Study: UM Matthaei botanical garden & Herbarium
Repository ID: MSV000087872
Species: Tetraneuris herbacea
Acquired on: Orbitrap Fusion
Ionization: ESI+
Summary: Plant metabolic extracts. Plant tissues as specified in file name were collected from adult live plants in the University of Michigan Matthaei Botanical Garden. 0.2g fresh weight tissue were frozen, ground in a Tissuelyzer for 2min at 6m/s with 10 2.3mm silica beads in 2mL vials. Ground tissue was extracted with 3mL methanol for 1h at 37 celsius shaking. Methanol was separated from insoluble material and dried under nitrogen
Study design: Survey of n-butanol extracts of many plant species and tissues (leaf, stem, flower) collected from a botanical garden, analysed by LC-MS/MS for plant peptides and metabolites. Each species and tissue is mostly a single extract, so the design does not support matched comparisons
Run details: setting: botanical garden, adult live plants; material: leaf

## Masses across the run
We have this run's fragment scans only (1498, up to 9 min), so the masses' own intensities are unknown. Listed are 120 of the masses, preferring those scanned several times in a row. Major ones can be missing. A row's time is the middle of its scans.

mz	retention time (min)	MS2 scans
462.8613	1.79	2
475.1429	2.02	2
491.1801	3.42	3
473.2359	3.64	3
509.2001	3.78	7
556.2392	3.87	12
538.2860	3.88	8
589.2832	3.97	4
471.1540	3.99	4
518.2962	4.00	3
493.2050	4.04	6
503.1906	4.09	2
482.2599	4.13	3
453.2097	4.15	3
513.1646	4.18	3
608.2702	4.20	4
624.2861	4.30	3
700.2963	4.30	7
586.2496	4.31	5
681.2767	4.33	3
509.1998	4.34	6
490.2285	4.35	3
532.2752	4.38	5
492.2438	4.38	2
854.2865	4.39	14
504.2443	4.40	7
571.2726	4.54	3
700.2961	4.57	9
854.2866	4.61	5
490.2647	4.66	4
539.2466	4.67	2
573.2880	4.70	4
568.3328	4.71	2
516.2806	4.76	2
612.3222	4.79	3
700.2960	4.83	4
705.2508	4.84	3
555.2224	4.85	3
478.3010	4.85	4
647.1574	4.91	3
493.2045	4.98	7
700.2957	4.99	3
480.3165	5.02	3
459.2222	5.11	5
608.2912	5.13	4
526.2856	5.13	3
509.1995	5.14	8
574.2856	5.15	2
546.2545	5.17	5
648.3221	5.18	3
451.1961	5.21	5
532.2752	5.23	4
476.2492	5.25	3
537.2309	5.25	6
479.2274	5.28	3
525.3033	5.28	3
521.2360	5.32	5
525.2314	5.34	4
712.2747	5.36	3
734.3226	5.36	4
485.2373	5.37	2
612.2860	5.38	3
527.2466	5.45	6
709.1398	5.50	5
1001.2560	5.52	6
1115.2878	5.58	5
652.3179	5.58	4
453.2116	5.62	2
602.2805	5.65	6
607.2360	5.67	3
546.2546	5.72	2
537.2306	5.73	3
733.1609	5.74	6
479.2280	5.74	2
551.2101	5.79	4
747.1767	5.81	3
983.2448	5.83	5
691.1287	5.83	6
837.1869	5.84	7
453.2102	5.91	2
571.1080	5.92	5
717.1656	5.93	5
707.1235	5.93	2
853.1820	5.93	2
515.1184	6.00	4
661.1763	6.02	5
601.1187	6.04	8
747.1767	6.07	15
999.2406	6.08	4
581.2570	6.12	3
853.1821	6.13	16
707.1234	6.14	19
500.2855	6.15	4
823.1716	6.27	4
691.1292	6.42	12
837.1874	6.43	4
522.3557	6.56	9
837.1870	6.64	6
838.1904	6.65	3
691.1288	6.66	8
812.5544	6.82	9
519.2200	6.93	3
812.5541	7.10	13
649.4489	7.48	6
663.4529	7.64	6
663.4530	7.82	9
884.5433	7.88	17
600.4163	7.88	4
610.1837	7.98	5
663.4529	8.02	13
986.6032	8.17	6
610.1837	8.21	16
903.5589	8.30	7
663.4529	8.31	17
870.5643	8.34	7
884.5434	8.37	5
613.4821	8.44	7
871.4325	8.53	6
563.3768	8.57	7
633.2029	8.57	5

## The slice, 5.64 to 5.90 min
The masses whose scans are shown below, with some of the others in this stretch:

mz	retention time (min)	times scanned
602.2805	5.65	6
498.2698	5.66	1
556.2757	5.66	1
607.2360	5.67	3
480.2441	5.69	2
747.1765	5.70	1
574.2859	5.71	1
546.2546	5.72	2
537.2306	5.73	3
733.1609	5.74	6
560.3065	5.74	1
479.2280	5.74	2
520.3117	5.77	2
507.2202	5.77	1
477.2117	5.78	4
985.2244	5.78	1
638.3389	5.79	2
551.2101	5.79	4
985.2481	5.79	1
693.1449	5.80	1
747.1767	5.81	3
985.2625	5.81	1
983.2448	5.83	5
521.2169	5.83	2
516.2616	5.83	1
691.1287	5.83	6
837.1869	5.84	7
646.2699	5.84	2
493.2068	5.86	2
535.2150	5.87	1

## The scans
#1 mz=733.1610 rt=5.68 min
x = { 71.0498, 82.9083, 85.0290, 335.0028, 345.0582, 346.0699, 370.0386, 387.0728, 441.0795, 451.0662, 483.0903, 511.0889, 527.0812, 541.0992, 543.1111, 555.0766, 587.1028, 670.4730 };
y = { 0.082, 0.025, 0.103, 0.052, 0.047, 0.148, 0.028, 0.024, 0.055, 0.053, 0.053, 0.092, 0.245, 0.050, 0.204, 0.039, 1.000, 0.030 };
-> Mass differences fit C6H10O4 to 587.1028. Small ions: 85.0290 C4H5O2+, 71.0498 C4H7O+. Formula candidates: C31H34NaO19+ 0.24.

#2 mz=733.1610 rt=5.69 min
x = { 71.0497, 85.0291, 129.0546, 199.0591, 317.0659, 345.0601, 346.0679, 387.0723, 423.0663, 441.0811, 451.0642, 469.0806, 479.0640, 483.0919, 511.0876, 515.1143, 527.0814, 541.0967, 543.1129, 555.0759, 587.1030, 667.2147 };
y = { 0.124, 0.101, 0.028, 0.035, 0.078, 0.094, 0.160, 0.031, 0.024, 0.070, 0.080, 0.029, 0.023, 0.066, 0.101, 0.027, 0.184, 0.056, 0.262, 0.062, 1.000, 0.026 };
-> Formula only (level 4): C33H32O19, [M+H]+.
Fragment ions:
- 71.0497: C4H7O+
- 85.0291: C4H5O2+
- 317.0659: C16H13O7+
- 345.0601: C17H13O8+
- 346.0679: C17H14O8+•
- 441.0811: C22H17O10+
- 451.0642: C23H15O10+
- 483.0919: C24H19O11+
- 511.0876: C25H19O12+
- 527.0814: C25H19O13+
- 541.0967: C26H21O13+
- 543.1129: C26H23O13+
- 555.0759: C26H19O14+
- 587.1030: C27H23O15+

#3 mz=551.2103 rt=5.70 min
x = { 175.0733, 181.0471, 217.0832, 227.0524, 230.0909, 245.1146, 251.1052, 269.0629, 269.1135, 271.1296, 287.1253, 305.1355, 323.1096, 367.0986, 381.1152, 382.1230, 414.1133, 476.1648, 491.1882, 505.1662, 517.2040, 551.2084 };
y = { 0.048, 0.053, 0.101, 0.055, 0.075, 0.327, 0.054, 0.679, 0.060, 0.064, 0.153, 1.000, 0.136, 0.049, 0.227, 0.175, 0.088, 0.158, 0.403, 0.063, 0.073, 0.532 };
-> C25H36NaO12+; most likely C25H36O12 as [M+Na]+. No structure assigned.
Fragment ions:
- 175.0733: C9H12NaO2+
- 181.0471: C7H10NaO4+
- 217.0832: C11H14NaO3+
- 227.0524: C8H12NaO6+
- 245.1146: C13H18NaO3+
- 251.1052: C15H16NaO2+
- 269.0629: C10H14NaO7+
- 271.1296: C15H20NaO3+
- 287.1253: C15H20NaO4+
- 305.1355: C15H22NaO5+
- 323.1096: C14H20NaO7+
- 367.0986: C15H20NaO9+
- 381.1152: C16H22NaO9+
- 382.1230: C16H23NaO9+•
- 476.1648: C22H29NaO10+•
- 491.1882: C23H32NaO10+
- 505.1662: C23H30NaO11+
- 551.2084: C25H36NaO12+ (precursor)

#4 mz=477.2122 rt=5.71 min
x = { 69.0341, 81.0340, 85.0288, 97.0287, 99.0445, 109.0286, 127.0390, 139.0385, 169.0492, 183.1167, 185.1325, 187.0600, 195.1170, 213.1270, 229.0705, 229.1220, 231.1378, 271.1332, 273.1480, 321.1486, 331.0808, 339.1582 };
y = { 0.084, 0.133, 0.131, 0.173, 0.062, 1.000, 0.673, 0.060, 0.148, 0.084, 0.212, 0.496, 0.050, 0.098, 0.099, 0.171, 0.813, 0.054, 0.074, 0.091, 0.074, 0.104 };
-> C25H33O9+; most likely C25H32O9 as [M+H]+. No structure assigned.
Fragment ions:
- 69.0341: C4H5O+
- 81.0340: C5H5O+
- 85.0288: C4H5O2+
- 97.0287: C5H5O2+
- 99.0445: C5H7O2+
- 109.0286: C6H5O2+
- 127.0390: C6H7O3+
- 139.0385: C7H7O3+
- 169.0492: C8H9O4+
- 183.1167: C14H15+
- 185.1325: C14H17+
- 187.0600: C8H11O5+
- 195.1170: C15H15+
- 213.1270: C15H17O+
- 229.0705: C10H13O6+
- 229.1220: C15H17O2+
- 231.1378: C15H19O2+
- 271.1332: C17H19O3+
- 273.1480: C17H21O3+
- 331.0808: C17H15O7+
- 339.1582: C21H23O4+

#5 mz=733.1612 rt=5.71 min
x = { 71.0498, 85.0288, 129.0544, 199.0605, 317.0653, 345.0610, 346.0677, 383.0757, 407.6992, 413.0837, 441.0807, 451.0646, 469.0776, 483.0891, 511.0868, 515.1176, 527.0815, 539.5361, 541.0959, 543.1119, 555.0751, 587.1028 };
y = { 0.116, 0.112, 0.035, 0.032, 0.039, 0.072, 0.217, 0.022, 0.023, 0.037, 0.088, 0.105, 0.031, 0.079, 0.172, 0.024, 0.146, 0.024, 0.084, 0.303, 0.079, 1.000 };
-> Level 4: C33H32O19 | [M+H]+.
Fragment ions:
- 71.0498: C4H7O+
- 85.0288: C4H5O2+
- 345.0610: C17H13O8+
- 346.0677: C17H14O8+•
- 441.0807: C22H17O10+
- 451.0646: C23H15O10+
- 511.0868: C25H19O12+
- 527.0815: C25H19O13+
- 541.0959: C26H21O13+
- 543.1119: C26H23O13+
- 555.0751: C26H19O14+
- 587.1028: C27H23O15+

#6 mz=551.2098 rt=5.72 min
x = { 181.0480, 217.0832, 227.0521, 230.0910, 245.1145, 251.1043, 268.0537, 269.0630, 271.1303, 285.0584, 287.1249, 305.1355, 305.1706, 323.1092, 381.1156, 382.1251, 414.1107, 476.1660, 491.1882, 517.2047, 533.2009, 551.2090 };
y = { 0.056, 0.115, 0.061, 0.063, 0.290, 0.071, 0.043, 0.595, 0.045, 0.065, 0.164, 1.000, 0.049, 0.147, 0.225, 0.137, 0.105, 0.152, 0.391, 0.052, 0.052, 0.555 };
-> C25H36NaO12+; most likely C25H36O12 as [M+Na]+. No structure assigned.
Fragment ions:
- 181.0480: C7H10NaO4+
- 217.0832: C11H14NaO3+
- 227.0521: C8H12NaO6+
- 245.1145: C13H18NaO3+
- 251.1043: C15H16NaO2+
- 269.0630: C10H14NaO7+
- 271.1303: C15H20NaO3+
- 285.0584: C10H14NaO8+
- 287.1249: C15H20NaO4+
- 305.1355: C15H22NaO5+
- 323.1092: C14H20NaO7+
- 381.1156: C16H22NaO9+
- 491.1882: C23H32NaO10+
- 533.2009: C25H34NaO11+
- 551.2090: C25H36NaO12+ (precursor)

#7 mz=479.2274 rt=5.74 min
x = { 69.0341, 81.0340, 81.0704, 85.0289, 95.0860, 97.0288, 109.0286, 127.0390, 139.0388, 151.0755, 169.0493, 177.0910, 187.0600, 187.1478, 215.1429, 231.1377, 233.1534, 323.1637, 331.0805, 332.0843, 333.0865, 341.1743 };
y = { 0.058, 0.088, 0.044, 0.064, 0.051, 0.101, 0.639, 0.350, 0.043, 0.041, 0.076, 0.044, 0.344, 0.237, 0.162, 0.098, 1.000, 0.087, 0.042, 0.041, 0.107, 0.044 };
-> C25H35O9+; most likely C25H34O9 as [M+H]+. No structure assigned.
Fragment ions:
- 69.0341: C4H5O+
- 81.0340: C5H5O+
- 81.0704: C6H9+
- 85.0289: C4H5O2+
- 95.0860: C7H11+
- 97.0288: C5H5O2+
- 109.0286: C6H5O2+
- 127.0390: C6H7O3+
- 139.0388: C7H7O3+
- 151.0755: C9H11O2+
- 169.0493: C8H9O4+
- 177.0910: C11H13O2+
- 187.0600: C8H11O5+
- 187.1478: C14H19+
- 215.1429: C15H19O+
- 231.1377: C15H19O2+
- 233.1534: C15H21O2+
- 341.1743: C21H25O4+

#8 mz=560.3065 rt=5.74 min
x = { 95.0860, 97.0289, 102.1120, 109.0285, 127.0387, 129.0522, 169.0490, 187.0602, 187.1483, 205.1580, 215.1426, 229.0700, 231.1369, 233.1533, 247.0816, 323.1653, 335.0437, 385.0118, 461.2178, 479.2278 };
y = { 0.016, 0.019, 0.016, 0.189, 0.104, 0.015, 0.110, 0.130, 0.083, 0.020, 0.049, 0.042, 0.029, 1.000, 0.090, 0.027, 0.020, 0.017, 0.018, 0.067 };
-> C27H46NO11+; most likely C27H42O11 as [M+NH4]+. No structure assigned. Class: Prenol lipids.
Fragment ions:
- 109.0285: C6H5O2+
- 127.0387: C6H7O3+
- 169.0490: C8H9O4+
- 187.0602: C8H11O5+
- 187.1483: C14H19+
- 215.1426: C15H19O+
- 229.0700: C10H13O6+
- 233.1533: C15H21O2+
- 247.0816: C10H15O7+
- 479.2278: C25H35O9+

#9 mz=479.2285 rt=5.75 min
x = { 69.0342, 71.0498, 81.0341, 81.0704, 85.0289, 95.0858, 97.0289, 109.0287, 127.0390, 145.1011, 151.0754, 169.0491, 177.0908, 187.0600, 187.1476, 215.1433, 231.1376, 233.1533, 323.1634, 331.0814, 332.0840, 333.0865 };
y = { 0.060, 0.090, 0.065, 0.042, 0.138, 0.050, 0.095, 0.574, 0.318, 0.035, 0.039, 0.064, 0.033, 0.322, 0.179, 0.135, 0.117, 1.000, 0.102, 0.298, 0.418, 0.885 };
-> C25H35O9+; most likely C25H34O9 as [M+H]+. No structure assigned.
Fragment ions:
- 69.0342: C4H5O+
- 71.0498: C4H7O+
- 81.0341: C5H5O+
- 81.0704: C6H9+
- 85.0289: C4H5O2+
- 95.0858: C7H11+
- 97.0289: C5H5O2+
- 109.0287: C6H5O2+
- 127.0390: C6H7O3+
- 169.0491: C8H9O4+
- 187.0600: C8H11O5+
- 187.1476: C14H19+
- 215.1433: C15H19O+
- 231.1376: C15H19O2+
- 233.1533: C15H21O2+

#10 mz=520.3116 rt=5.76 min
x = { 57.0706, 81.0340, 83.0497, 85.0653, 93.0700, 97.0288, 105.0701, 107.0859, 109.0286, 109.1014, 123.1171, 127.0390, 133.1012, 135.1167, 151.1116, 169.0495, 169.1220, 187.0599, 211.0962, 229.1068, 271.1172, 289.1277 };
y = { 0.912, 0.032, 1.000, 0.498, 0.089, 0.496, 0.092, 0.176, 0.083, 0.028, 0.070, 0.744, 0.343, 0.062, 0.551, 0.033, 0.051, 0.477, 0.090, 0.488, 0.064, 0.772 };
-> C25H46NO10+; most likely C25H42O10 as [M+NH4]+. No structure assigned.
Fragment ions:
- 57.0706: C4H9+
- 83.0497: C5H7O+
- 85.0653: C5H9O+
- 93.0700: C7H9+
- 97.0288: C5H5O2+
- 105.0701: C8H9+
- 107.0859: C8H11+
- 109.0286: C6H5O2+
- 123.1171: C9H15+
- 127.0390: C6H7O3+
- 133.1012: C10H13+
- 135.1167: C10H15+
- 151.1116: C10H15O+
- 169.1220: C10H17O2+
- 187.0599: C8H11O5+
- 211.0962: C11H15O4+
- 229.1068: C11H17O5+
- 271.1172: C13H19O6+
- 289.1277: C13H21O7+

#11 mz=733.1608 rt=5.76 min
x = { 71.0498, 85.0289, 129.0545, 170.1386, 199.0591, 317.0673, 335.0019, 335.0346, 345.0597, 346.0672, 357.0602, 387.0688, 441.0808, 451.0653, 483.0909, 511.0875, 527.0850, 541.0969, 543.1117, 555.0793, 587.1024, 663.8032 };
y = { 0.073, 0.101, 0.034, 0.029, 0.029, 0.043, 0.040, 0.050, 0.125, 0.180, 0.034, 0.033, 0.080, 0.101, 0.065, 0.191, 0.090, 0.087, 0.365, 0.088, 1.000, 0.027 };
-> Mass differences fit C6H10O4 to 587.1024. Formula candidates: C33H33O19+ 0.89. Top candidate: [M+H]+ of C33H32O19. Assuming C33H33O19+: peaks explained: 587.1024 C27H23O15+, 555.0793 C26H19O14+, 543.1117 C26H23O13+, 541.0969 C26H21O13+, 527.0850 C25H19O13+, 511.0875 C25H19O12+, 483.0909 C24H19O11+, 451.0653 C23H15O10+, 441.0808 C22H17O10+, 345.0597 C17H13O8+, 317.0673 C16H13O7+, 85.0289 C4H5O2+, 71.0498 C4H7O+.

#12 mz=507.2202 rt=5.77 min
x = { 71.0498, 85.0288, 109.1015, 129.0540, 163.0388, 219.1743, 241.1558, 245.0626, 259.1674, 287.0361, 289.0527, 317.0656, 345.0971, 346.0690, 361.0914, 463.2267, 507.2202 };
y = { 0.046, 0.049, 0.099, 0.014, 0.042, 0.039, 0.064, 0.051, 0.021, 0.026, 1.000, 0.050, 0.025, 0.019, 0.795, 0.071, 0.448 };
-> Best ion formula, uncertain: C24H36NaO10+.
Fragment ions:
- 71.0498: C4H7O+
- 85.0288: C4H5O2+
- 109.1015: C8H13+
- 163.0388: C9H7O3+
- 241.1558: C15H22NaO+
- 245.0626: C8H14NaO7+
- 289.0527: C9H14NaO9+
- 361.0914: C16H18NaO8+
- 507.2202: C24H36NaO10+ (precursor)

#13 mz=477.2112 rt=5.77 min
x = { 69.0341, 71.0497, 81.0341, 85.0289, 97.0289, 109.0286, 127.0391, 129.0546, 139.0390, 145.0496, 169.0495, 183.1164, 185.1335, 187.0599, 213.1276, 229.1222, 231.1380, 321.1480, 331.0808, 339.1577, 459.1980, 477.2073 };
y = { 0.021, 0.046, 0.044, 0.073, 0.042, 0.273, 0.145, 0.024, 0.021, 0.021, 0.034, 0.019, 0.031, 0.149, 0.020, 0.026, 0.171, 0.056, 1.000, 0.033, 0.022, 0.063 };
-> Best ion formula, uncertain: C25H33O9+.
Fragment ions:
- 71.0497: C4H7O+
- 81.0341: C5H5O+
- 85.0289: C4H5O2+
- 97.0289: C5H5O2+
- 109.0286: C6H5O2+
- 127.0391: C6H7O3+
- 187.0599: C8H11O5+
- 231.1380: C15H19O2+
- 331.0808: C17H15O7+
- 477.2073: C25H33O9+ (precursor)

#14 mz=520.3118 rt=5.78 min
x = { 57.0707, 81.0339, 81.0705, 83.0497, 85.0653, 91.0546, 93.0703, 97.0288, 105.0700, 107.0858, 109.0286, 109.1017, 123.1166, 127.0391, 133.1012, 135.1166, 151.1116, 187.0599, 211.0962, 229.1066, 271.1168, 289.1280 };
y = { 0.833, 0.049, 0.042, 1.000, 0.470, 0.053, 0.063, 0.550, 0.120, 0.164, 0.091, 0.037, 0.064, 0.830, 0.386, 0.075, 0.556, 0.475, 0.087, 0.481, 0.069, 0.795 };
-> C25H46NO10+; most likely C25H42O10 as [M+NH4]+. No structure assigned.
Fragment ions:
- 57.0707: C4H9+
- 81.0339: C5H5O+
- 81.0705: C6H9+
- 83.0497: C5H7O+
- 85.0653: C5H9O+
- 91.0546: C7H7+
- 93.0703: C7H9+
- 97.0288: C5H5O2+
- 105.0700: C8H9+
- 107.0858: C8H11+
- 109.0286: C6H5O2+
- 123.1166: C9H15+
- 127.0391: C6H7O3+
- 133.1012: C10H13+
- 135.1166: C10H15+
- 151.1116: C10H15O+
- 187.0599: C8H11O5+
- 211.0962: C11H15O4+
- 229.1066: C11H17O5+
- 271.1168: C13H19O6+
- 289.1280: C13H21O7+

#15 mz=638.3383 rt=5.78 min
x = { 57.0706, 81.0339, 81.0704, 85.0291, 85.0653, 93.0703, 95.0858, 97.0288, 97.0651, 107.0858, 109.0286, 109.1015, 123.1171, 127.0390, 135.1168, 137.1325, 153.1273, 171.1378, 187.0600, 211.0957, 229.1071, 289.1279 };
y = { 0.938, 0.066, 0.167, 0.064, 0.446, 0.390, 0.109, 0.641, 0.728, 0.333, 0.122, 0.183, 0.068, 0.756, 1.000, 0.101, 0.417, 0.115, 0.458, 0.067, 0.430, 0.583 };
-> C29H52NO14+; most likely C29H48O14 as [M+NH4]+. No structure assigned.
Fragment ions:
- 57.0706: C4H9+
- 81.0339: C5H5O+
- 81.0704: C6H9+
- 85.0291: C4H5O2+
- 85.0653: C5H9O+
- 93.0703: C7H9+
- 95.0858: C7H11+
- 97.0288: C5H5O2+
- 97.0651: C6H9O+
- 107.0858: C8H11+
- 109.0286: C6H5O2+
- 109.1015: C8H13+
- 123.1171: C9H15+
- 127.0390: C6H7O3+
- 135.1168: C10H15+
- 137.1325: C10H17+
- 153.1273: C10H17O+
- 171.1378: C10H19O2+
- 187.0600: C8H11O5+
- 211.0957: C11H15O4+
- 229.1071: C11H17O5+
- 289.1279: C13H21O7+

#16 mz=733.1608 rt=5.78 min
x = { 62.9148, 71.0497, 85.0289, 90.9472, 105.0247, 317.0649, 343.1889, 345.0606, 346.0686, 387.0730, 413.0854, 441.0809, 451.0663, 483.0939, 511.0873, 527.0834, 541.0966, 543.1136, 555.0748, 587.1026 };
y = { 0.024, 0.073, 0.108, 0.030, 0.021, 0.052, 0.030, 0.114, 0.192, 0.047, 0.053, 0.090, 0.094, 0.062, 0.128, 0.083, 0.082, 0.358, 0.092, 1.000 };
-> Formula C33H32O19 ([M+H]+), rings plus double bonds: 18. No structure assigned.
Fragment ions:
- 71.0497: C4H7O+
- 85.0289: C4H5O2+
- 317.0649: C16H13O7+
- 345.0606: C17H13O8+
- 346.0686: C17H14O8+•
- 387.0730: C19H15O9+
- 413.0854: C21H17O9+
- 441.0809: C22H17O10+
- 451.0663: C23H15O10+
- 483.0939: C24H19O11+
- 511.0873: C25H19O12+
- 527.0834: C25H19O13+
- 541.0966: C26H21O13+
- 543.1136: C26H23O13+
- 555.0748: C26H19O14+
- 587.1026: C27H23O15+

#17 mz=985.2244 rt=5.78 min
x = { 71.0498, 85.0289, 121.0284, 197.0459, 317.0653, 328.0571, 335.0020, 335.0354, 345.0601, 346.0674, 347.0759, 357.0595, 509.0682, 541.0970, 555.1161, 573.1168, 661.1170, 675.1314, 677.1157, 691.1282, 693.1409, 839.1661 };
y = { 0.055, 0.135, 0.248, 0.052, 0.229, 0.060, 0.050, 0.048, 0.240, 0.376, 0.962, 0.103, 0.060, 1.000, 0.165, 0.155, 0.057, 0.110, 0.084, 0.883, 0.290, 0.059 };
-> Small ions: 85.0289 C4H5O2+, 71.0498 C4H7O+.

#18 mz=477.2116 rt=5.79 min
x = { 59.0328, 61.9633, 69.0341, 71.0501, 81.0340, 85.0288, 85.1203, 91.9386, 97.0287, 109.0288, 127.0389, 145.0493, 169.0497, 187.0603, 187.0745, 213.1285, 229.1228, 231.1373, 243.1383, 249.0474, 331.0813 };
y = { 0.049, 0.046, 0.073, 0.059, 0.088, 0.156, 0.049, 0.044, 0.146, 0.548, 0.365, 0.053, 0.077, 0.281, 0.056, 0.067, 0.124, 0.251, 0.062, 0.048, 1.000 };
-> Best ion formula, uncertain: C25H33O9+.
Fragment ions:
- 69.0341: C4H5O+
- 71.0501: C4H7O+
- 81.0340: C5H5O+
- 85.0288: C4H5O2+
- 97.0287: C5H5O2+
- 109.0288: C6H5O2+
- 127.0389: C6H7O3+
- 145.0493: C6H9O4+
- 169.0497: C8H9O4+
- 187.0603: C8H11O5+
- 213.1285: C15H17O+
- 229.1228: C15H17O2+
- 231.1373: C15H19O2+
- 243.1383: C16H19O2+
- 331.0813: C17H15O7+

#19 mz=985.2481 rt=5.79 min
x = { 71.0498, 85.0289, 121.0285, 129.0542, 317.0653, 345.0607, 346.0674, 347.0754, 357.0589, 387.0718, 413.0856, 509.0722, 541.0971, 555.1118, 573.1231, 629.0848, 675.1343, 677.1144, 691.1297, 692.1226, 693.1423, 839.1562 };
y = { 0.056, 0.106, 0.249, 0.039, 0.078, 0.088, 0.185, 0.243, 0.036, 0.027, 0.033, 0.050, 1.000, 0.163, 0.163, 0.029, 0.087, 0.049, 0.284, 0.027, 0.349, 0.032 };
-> Small ions: 85.0289 C4H5O2+, 71.0498 C4H7O+.

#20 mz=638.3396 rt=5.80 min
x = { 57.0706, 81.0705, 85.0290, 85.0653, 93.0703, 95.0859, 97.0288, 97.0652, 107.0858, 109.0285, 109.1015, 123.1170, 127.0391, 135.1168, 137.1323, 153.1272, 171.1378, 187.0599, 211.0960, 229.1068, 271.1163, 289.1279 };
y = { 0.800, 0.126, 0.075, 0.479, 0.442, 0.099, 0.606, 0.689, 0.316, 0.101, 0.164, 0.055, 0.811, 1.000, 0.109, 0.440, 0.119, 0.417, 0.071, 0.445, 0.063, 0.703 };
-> C29H52NO14+; most likely C29H48O14 as [M+NH4]+. No structure assigned. Class: Saccharolipids.
Fragment ions:
- 57.0706: C4H9+
- 81.0705: C6H9+
- 85.0290: C4H5O2+
- 85.0653: C5H9O+
- 93.0703: C7H9+
- 95.0859: C7H11+
- 97.0288: C5H5O2+
- 97.0652: C6H9O+
- 107.0858: C8H11+
- 109.0285: C6H5O2+
- 109.1015: C8H13+
- 123.1170: C9H15+
- 127.0391: C6H7O3+
- 135.1168: C10H15+
- 137.1323: C10H17+
- 153.1272: C10H17O+
- 171.1378: C10H19O2+
- 187.0599: C8H11O5+
- 211.0960: C11H15O4+
- 229.1068: C11H17O5+
- 289.1279: C13H21O7+

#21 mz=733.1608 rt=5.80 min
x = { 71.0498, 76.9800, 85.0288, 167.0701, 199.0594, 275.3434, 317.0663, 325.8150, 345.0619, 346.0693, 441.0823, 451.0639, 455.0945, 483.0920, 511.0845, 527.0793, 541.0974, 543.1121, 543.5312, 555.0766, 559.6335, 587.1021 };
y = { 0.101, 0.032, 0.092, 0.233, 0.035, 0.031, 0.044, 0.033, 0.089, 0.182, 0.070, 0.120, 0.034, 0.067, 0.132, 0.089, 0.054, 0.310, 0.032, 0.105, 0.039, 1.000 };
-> Mass differences fit C6H10O4 to 587.1021. Small ions: 85.0288 C4H5O2+, 71.0498 C4H7O+. Formula candidates: C31H34NaO19+ 0.17.

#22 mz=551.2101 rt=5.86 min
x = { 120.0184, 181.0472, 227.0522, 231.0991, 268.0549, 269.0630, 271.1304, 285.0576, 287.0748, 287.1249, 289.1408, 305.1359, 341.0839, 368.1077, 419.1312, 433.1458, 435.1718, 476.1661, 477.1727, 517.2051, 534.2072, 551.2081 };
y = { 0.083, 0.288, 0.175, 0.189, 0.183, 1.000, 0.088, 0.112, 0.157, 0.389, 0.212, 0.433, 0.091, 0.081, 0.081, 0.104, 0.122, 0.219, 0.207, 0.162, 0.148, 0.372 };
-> C25H36NaO12+; most likely C25H36O12 as [M+Na]+. No structure assigned.
Fragment ions:
- 181.0472: C7H10NaO4+
- 227.0522: C8H12NaO6+
- 231.0991: C12H16NaO3+
- 268.0549: C10H13NaO7+•
- 269.0630: C10H14NaO7+
- 271.1304: C15H20NaO3+
- 285.0576: C10H14NaO8+
- 287.0748: C10H16NaO8+
- 287.1249: C15H20NaO4+
- 289.1408: C15H22NaO4+
- 305.1359: C15H22NaO5+
- 341.0839: C13H18NaO9+
- 419.1312: C19H24NaO9+
- 433.1458: C20H26NaO9+
- 477.1727: C22H30NaO10+
- 534.2072: C25H35NaO11+•
- 551.2081: C25H36NaO12+ (precursor)

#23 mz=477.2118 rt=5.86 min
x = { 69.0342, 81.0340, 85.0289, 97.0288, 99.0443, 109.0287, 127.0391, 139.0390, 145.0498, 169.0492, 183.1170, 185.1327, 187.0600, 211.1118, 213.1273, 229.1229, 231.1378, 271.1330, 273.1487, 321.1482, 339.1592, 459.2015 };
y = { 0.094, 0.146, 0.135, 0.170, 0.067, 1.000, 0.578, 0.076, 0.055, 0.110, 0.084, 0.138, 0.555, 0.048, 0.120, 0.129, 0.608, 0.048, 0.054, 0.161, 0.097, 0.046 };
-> C25H33O9+; most likely C25H32O9 as [M+H]+. No structure assigned.
Fragment ions:
- 69.0342: C4H5O+
- 81.0340: C5H5O+
- 85.0289: C4H5O2+
- 97.0288: C5H5O2+
- 99.0443: C5H7O2+
- 109.0287: C6H5O2+
- 127.0391: C6H7O3+
- 139.0390: C7H7O3+
- 145.0498: C6H9O4+
- 169.0492: C8H9O4+
- 183.1170: C14H15+
- 185.1327: C14H17+
- 187.0600: C8H11O5+
- 211.1118: C15H15O+
- 213.1273: C15H17O+
- 229.1229: C15H17O2+
- 231.1378: C15H19O2+
- 271.1330: C17H19O3+
- 273.1487: C17H21O3+
- 339.1592: C21H23O4+
- 459.2015: C25H31O8+

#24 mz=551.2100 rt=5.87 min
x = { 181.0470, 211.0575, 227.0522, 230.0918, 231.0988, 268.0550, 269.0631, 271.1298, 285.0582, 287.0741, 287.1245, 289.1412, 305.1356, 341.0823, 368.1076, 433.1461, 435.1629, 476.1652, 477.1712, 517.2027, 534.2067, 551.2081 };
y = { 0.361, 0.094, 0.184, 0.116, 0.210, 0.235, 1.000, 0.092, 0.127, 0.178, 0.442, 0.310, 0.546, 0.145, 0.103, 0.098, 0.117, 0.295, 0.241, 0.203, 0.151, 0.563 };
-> C25H36NaO12+; most likely C25H36O12 as [M+Na]+. No structure assigned.
Fragment ions:
- 181.0470: C7H10NaO4+
- 211.0575: C8H12NaO5+
- 227.0522: C8H12NaO6+
- 230.0918: C12H15NaO3+•
- 231.0988: C12H16NaO3+
- 268.0550: C10H13NaO7+•
- 269.0631: C10H14NaO7+
- 271.1298: C15H20NaO3+
- 285.0582: C10H14NaO8+
- 287.0741: C10H16NaO8+
- 287.1245: C15H20NaO4+
- 289.1412: C15H22NaO4+
- 305.1356: C15H22NaO5+
- 368.1076: C15H21NaO9+•
- 433.1461: C20H26NaO9+
- 435.1629: C20H28NaO9+
- 476.1652: C22H29NaO10+•
- 477.1712: C22H30NaO10+
- 534.2067: C25H35NaO11+•
- 551.2081: C25H36NaO12+ (precursor)

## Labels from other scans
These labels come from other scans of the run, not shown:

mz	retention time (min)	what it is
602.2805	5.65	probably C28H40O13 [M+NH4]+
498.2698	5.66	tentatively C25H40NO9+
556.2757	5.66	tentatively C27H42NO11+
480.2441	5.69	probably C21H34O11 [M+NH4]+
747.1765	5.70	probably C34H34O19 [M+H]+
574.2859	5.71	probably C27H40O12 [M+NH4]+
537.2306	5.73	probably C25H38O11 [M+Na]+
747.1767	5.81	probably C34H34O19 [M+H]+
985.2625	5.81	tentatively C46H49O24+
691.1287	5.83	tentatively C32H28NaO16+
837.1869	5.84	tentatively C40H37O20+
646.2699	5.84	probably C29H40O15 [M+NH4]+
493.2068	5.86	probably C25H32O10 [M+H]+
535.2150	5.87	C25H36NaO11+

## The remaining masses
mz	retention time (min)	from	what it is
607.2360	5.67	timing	probably [M+Na]+ of the molecule that gives 602.2805 (C28H40O13)
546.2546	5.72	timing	probably [M+NH4]+ of the molecule that gives 551.2101 (C25H36O12)
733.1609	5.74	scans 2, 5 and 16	probably C33H32O19 [M+H]+
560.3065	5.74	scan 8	probably C27H42O11 [M+NH4]+
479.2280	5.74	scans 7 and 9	probably C25H34O9 [M+H]+
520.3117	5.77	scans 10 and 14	probably C25H42O10 [M+NH4]+
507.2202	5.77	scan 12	tentatively C24H36NaO10+
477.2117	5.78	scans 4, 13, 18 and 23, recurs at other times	probably C25H32O9 [M+H]+ (perhaps background, or a peak's tail)
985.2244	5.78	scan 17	no label
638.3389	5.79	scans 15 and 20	probably C29H48O14 [M+NH4]+
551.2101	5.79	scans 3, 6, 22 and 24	probably C25H36O12 [M+Na]+
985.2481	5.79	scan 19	no label
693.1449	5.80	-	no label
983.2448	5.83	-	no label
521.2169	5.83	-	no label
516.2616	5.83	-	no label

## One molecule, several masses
- At 5.65 min, 2 masses probably come from one molecule, C28H40O13: 602.2805 [M+NH4]+ and 607.2360 [M+Na]+.
- At 5.79 min, 2 masses probably come from one molecule, C25H36O12: 551.2101 [M+Na]+ and 546.2546 [M+NH4]+.